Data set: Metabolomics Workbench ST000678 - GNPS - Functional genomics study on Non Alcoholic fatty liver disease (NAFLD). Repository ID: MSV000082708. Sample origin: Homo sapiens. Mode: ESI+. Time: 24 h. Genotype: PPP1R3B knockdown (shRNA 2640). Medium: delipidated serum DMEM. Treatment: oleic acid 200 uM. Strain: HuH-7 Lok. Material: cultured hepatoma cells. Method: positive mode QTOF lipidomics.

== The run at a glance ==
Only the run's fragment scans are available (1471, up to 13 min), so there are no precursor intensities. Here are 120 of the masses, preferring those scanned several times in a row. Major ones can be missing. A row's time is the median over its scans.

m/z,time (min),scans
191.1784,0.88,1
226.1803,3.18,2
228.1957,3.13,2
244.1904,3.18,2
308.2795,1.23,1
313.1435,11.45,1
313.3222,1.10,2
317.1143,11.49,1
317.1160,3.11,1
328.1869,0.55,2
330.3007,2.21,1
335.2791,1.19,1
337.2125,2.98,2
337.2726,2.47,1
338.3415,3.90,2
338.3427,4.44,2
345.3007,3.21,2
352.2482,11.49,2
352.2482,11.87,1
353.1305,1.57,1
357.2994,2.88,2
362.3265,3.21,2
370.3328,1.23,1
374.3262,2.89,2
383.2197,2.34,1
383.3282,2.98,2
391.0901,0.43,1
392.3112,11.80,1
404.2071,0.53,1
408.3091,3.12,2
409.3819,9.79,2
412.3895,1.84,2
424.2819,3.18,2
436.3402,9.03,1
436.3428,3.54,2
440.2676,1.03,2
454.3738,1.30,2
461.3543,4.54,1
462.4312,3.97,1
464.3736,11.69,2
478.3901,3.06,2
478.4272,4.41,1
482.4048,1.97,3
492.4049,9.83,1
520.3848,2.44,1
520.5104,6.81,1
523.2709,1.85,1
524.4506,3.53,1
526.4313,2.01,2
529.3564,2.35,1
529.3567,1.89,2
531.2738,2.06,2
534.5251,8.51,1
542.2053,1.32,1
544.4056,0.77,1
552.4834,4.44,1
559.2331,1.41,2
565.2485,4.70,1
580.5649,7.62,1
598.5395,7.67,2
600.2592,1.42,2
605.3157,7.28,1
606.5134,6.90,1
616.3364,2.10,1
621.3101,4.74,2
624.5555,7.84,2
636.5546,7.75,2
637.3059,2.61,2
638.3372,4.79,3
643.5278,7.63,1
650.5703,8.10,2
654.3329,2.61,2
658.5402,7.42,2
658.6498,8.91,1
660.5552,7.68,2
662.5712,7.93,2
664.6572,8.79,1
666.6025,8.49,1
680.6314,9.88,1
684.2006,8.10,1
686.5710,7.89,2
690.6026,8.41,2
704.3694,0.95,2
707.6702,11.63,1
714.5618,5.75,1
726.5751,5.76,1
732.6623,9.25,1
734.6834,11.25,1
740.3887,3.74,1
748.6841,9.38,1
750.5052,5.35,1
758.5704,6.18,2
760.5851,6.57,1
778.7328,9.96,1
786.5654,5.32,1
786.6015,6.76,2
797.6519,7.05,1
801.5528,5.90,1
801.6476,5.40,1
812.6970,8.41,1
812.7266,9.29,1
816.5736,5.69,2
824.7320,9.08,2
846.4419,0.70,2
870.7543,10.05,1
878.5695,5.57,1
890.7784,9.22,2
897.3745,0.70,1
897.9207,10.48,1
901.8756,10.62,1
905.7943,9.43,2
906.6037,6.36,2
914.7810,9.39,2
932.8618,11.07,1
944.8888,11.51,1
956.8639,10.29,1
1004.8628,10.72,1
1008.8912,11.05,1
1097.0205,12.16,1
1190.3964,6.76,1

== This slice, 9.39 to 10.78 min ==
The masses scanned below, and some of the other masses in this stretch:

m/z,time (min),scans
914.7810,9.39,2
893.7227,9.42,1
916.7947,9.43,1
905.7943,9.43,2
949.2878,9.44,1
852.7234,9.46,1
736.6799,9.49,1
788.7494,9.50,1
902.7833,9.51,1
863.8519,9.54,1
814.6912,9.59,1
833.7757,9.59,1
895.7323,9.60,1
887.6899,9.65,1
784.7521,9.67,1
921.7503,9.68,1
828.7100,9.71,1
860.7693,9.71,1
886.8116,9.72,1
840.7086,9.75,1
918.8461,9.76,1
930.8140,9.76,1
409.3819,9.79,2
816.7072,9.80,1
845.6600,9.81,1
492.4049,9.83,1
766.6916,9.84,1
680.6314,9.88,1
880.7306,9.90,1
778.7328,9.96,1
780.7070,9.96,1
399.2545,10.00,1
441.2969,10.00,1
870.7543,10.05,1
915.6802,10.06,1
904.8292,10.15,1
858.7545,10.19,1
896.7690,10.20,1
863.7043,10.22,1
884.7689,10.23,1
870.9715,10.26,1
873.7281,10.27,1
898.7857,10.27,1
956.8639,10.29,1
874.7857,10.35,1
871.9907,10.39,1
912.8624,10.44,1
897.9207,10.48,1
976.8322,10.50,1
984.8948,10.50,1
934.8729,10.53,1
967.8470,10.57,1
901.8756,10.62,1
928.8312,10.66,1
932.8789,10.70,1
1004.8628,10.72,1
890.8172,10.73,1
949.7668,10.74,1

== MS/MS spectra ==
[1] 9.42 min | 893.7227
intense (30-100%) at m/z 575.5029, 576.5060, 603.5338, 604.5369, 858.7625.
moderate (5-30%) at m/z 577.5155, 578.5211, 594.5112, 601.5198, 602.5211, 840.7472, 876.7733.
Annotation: The ion is C55H98NaO7+. Estimated probability 0.97. Class: Glycerolipids. This ion alone may not settle the call.

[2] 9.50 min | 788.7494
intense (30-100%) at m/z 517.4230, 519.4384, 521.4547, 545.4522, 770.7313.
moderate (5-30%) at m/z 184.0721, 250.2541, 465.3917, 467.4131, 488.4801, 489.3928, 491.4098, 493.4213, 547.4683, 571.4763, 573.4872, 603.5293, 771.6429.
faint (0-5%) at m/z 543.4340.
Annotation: Tentative composition C51H98NO4+. Estimated probability 0.50.
Annotated peaks:
547.4683 = C35H63O4+
521.4547 = C33H61O4+
519.4384 = C33H59O4+
493.4213 = C31H57O4+
491.4098 = C31H55O4+
488.4801 = C33H62NO+
465.3917 = C29H53O4+
250.2541 = C17H32N+

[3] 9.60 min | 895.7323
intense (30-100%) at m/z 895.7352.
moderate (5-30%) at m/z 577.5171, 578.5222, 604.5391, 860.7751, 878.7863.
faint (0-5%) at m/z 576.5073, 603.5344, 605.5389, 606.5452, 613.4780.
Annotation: Tentative composition C55H100NaO7+.
Annotated peaks:
895.7352 = precursor
605.5389 = C35H73O7+

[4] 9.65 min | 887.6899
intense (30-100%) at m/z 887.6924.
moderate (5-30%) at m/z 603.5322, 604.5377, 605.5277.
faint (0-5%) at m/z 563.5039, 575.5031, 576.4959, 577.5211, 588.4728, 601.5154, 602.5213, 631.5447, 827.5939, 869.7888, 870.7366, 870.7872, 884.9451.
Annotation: C59H92NaO4+; most likely C59H92O4 as [M+Na]+. No structure assigned. This ion alone may not settle the call. Estimated probability 0.73.
Annotated peaks:
887.6924 = precursor
588.4728 = C44H60+•
577.5211 = C37H69O4+

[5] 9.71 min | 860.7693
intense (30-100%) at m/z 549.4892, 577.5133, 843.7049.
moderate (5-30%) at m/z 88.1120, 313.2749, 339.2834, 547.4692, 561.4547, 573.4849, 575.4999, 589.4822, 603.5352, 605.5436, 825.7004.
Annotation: The ion is C54H102NO6+.

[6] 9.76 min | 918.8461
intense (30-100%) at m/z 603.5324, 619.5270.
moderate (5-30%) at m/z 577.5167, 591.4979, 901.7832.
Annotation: Tentative composition C58H112NO6+.
Annotated peaks:
619.5270 = C39H71O5+
603.5324 = C39H71O4+
591.4979 = C37H67O5+
577.5167 = C37H69O4+

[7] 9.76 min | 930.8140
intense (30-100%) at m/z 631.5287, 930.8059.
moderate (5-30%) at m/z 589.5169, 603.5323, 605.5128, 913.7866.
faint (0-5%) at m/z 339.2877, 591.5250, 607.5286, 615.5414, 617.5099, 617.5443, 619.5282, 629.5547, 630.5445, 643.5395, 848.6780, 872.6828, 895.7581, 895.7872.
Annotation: Tentative composition C58H108NO7+.
Annotated peaks:
930.8059 = precursor
913.7866 = C58H105O7+ (NH3 lost)
631.5287 = C40H71O5+
630.5445 = C40H72NO4+
619.5282 = C39H71O5+
617.5099 = C39H69O5+
607.5286 = C38H71O5+
605.5128 = C38H69O5+
603.5323 = C39H71O4+
591.5250 = C37H69NO4+•
589.5169 = C38H69O4+
339.2877 = C21H39O3+

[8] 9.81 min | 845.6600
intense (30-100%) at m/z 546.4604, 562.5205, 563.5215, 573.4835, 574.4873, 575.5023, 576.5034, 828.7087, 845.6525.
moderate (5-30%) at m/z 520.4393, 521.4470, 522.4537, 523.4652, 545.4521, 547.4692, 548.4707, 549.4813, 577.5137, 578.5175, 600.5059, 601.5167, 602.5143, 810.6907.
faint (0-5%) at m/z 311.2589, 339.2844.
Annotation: The ion is C53H90NaO6+. This ion alone may not settle the call.

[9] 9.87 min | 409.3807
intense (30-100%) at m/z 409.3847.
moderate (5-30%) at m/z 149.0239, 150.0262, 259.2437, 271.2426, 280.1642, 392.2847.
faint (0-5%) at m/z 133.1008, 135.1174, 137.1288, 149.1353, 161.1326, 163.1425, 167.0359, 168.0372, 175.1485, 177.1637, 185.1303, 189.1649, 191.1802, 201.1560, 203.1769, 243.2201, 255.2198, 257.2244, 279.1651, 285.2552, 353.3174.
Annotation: Losses from the precursor: C4H8 to 353.3174. By mass alone: 161.1326 C12H17+, 135.1174 C10H15+, 133.1008 C10H13+. Formula: undetermined. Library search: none.

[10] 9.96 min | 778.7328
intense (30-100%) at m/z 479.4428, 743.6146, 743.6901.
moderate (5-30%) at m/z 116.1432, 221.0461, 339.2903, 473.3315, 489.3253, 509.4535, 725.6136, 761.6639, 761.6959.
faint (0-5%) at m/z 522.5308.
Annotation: C49H96NO5+; most likely C49H92O5 as [M+NH4]+. No structure assigned. Estimated probability 0.92. Class: Glycerolipids.
Annotated peaks:
761.6959 = C49H93O5+ (NH3 lost)
743.6901 = C49H91O4+ (H2O + NH3 lost)
509.4535 = C32H61O4+
479.4428 = C31H59O3+
339.2903 = C21H39O3+

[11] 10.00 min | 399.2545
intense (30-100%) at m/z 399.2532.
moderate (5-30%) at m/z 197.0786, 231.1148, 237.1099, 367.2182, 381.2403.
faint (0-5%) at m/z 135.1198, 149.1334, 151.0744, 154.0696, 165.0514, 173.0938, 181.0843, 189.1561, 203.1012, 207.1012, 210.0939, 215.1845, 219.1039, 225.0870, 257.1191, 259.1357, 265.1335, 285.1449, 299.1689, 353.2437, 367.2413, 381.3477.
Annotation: Tentative composition C25H35O4+. A better scan would help confirm this.

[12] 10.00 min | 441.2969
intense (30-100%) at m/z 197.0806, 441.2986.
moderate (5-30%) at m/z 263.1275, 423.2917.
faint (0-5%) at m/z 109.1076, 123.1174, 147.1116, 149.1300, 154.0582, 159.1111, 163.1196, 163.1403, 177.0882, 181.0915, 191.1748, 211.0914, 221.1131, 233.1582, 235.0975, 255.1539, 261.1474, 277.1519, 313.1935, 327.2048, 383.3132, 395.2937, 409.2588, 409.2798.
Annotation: Losses from the precursor: CH2O2 to 395.2937. By mass alone: 123.1174 C9H15+. Formula: undetermined. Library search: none.

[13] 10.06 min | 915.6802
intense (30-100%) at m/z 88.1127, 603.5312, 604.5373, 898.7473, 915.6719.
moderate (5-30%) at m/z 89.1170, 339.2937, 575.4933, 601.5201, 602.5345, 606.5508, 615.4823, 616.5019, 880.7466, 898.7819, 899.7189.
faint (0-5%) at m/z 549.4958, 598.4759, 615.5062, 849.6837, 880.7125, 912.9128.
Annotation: The ion is C57H96KO6+. This ion alone may not settle the call.

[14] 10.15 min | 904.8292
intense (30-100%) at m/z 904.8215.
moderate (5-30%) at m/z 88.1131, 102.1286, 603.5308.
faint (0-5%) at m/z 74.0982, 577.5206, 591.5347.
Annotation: By mass alone: 102.1286 C6H16N+, 88.1131 C5H14N+. Formula: undetermined. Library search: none.

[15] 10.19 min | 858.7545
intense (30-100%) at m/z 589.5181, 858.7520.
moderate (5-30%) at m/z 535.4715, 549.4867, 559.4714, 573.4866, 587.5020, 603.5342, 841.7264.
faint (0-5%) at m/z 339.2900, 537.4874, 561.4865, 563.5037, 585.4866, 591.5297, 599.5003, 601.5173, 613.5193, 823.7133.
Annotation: triacylglycerol; TG 51:4; C54H96O6; [M+NH4]+.
Annotated peaks:
858.7520 = precursor
841.7264 = C54H97O6+ (NH3 lost)
823.7133 = C54H95O5+ (H2O + NH3 lost)
613.5193 = C40H69O4+
603.5342 = C39H71O4+
601.5173 = C39H69O4+
599.5003 = C39H67O4+
589.5181 = C38H69O4+
587.5020 = C38H67O4+
585.4866 = C38H65O4+
573.4866 = C37H65O4+
563.5037 = C36H67O4+
561.4865 = C36H65O4+
559.4714 = C36H63O4+
549.4867 = C35H65O4+
537.4874 = C34H65O4+
535.4715 = C34H63O4+
339.2900 = C21H39O3+

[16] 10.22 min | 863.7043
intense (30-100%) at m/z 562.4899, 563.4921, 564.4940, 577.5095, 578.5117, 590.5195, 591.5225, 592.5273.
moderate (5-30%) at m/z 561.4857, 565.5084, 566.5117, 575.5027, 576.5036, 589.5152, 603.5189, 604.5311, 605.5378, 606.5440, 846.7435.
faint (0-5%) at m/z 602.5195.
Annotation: Elutes with scan 15, and together they fit one molecule, C54H96O6, as [M+NH4]+ there and [M+Na]+ here. So this ion is probably C54H96NaO6+.

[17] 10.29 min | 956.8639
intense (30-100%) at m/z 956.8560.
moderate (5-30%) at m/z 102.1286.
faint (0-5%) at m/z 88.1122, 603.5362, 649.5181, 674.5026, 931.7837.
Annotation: Tentative composition C61H114NO6+. Estimated probability 0.88.
Annotated peaks:
956.8560 = precursor
603.5362 = C39H71O4+

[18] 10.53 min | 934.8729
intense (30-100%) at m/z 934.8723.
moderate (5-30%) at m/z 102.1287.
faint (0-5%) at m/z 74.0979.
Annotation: Tentative composition C59H114NO6+. The selected precursor is its M+2 isotope peak. Estimated probability 0.72.

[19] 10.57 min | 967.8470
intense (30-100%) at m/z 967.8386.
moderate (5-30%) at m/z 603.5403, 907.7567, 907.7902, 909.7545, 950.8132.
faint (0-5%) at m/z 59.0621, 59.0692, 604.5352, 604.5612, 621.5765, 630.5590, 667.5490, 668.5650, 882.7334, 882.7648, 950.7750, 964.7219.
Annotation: Tentative composition C61H111N2O6+. This ion alone may not settle the call. Estimated probability 0.76.
Annotated peaks:
967.8386 = precursor
950.8132 = C61H108NO6+ (NH3 lost)
907.7902 = C58H103N2O5+ (C3H8O lost)
907.7567 = C58H101NO6+•
882.7648 = C60H100NO3+
668.5650 = C43H74NO4+
630.5590 = C41H74O4+•
604.5612 = C43H72O+•

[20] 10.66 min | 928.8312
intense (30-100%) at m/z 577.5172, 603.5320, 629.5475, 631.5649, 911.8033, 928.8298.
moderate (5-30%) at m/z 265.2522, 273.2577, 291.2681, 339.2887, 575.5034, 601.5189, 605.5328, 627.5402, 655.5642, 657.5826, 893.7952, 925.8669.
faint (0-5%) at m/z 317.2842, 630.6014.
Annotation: Lipid: TG 56:4 (C59H106O6, [M+NH4]+).
Annotated peaks:
928.8298 = precursor
911.8033 = C59H107O6+ (NH3 lost)
893.7952 = C59H105O5+ (H2O + NH3 lost)
657.5826 = C43H77O4+
655.5642 = C43H75O4+
631.5649 = C41H75O4+
630.6014 = C38H80NO5+
629.5475 = C41H73O4+
603.5320 = C39H71O4+
601.5189 = C39H69O4+
577.5172 = C37H69O4+
575.5034 = C37H67O4+
339.2887 = C21H39O3+
317.2842 = C22H37O+
291.2681 = C20H35O+
273.2577 = C20H33+
265.2522 = C18H33O+

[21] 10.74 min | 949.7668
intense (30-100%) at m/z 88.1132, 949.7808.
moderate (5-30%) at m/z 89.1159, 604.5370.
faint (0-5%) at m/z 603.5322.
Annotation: Appears at about the same time as scan 20, and together they fit one molecule, C59H106O6, as [M+NH4]+ there and [M+K]+ here. So this ion is probably C59H106KO6+.

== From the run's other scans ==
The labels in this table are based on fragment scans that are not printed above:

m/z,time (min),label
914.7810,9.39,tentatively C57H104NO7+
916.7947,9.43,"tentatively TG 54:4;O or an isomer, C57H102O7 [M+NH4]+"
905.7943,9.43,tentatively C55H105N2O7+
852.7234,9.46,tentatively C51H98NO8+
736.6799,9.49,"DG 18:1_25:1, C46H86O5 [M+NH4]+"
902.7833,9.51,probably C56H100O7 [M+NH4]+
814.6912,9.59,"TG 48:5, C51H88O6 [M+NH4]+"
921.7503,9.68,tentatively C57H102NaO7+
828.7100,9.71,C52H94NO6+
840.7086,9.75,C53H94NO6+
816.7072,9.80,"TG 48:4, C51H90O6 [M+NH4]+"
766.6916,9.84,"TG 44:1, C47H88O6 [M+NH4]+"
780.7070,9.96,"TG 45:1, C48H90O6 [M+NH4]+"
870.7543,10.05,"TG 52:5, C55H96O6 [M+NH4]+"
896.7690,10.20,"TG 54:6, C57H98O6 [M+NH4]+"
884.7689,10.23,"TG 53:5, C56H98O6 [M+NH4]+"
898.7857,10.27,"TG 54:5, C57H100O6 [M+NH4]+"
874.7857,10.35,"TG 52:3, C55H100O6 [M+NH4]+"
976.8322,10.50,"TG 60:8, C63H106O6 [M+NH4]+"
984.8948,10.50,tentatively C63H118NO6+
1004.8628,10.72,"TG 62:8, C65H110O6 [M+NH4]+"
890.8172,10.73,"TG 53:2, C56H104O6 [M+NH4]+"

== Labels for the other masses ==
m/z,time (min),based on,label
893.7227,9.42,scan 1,probably C55H98NaO7+
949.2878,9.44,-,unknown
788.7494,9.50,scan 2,tentatively C51H98NO4+
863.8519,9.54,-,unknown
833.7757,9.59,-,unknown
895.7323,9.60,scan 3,tentatively C55H100NaO7+
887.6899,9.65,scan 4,probably C59H92O4 [M+Na]+
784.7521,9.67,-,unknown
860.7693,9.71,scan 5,probably C54H102NO6+
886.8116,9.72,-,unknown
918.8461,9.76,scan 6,tentatively C58H112NO6+
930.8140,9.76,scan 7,tentatively C58H108NO7+
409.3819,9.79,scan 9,unknown
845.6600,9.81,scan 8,probably C53H90NaO6+
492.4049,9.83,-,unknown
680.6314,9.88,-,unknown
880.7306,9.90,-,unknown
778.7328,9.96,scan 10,probably C49H92O5 [M+NH4]+
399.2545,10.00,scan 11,tentatively C25H35O4+
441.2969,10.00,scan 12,unknown
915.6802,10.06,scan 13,probably C57H96KO6+
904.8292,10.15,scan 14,unknown
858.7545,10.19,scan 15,"TG 51:4, C54H96O6 [M+NH4]+"
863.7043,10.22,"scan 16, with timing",probably [M+Na]+ of the molecule that gives 858.7545 (TG 51:4)
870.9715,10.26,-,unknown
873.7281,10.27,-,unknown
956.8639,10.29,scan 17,tentatively C61H114NO6+
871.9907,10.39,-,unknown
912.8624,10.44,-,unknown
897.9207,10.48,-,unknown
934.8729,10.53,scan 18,perhaps an isotope peak of C59H114NO6+
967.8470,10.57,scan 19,tentatively C61H111N2O6+
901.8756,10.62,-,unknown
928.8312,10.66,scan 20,"TG 56:4, C59H106O6 [M+NH4]+"
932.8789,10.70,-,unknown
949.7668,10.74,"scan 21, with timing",probably [M+K]+ of the molecule that gives 928.8312 (TG 56:4)

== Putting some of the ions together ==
- At 10.19 min, 2 masses probably come from one molecule, TG 51:4 (C54H96O6): 858.7545 [M+NH4]+ and 863.7043 [M+Na]+.
- At 10.66 min, 2 masses probably come from one molecule, TG 56:4 (C59H106O6): 928.8312 [M+NH4]+ and 949.7668 [M+K]+.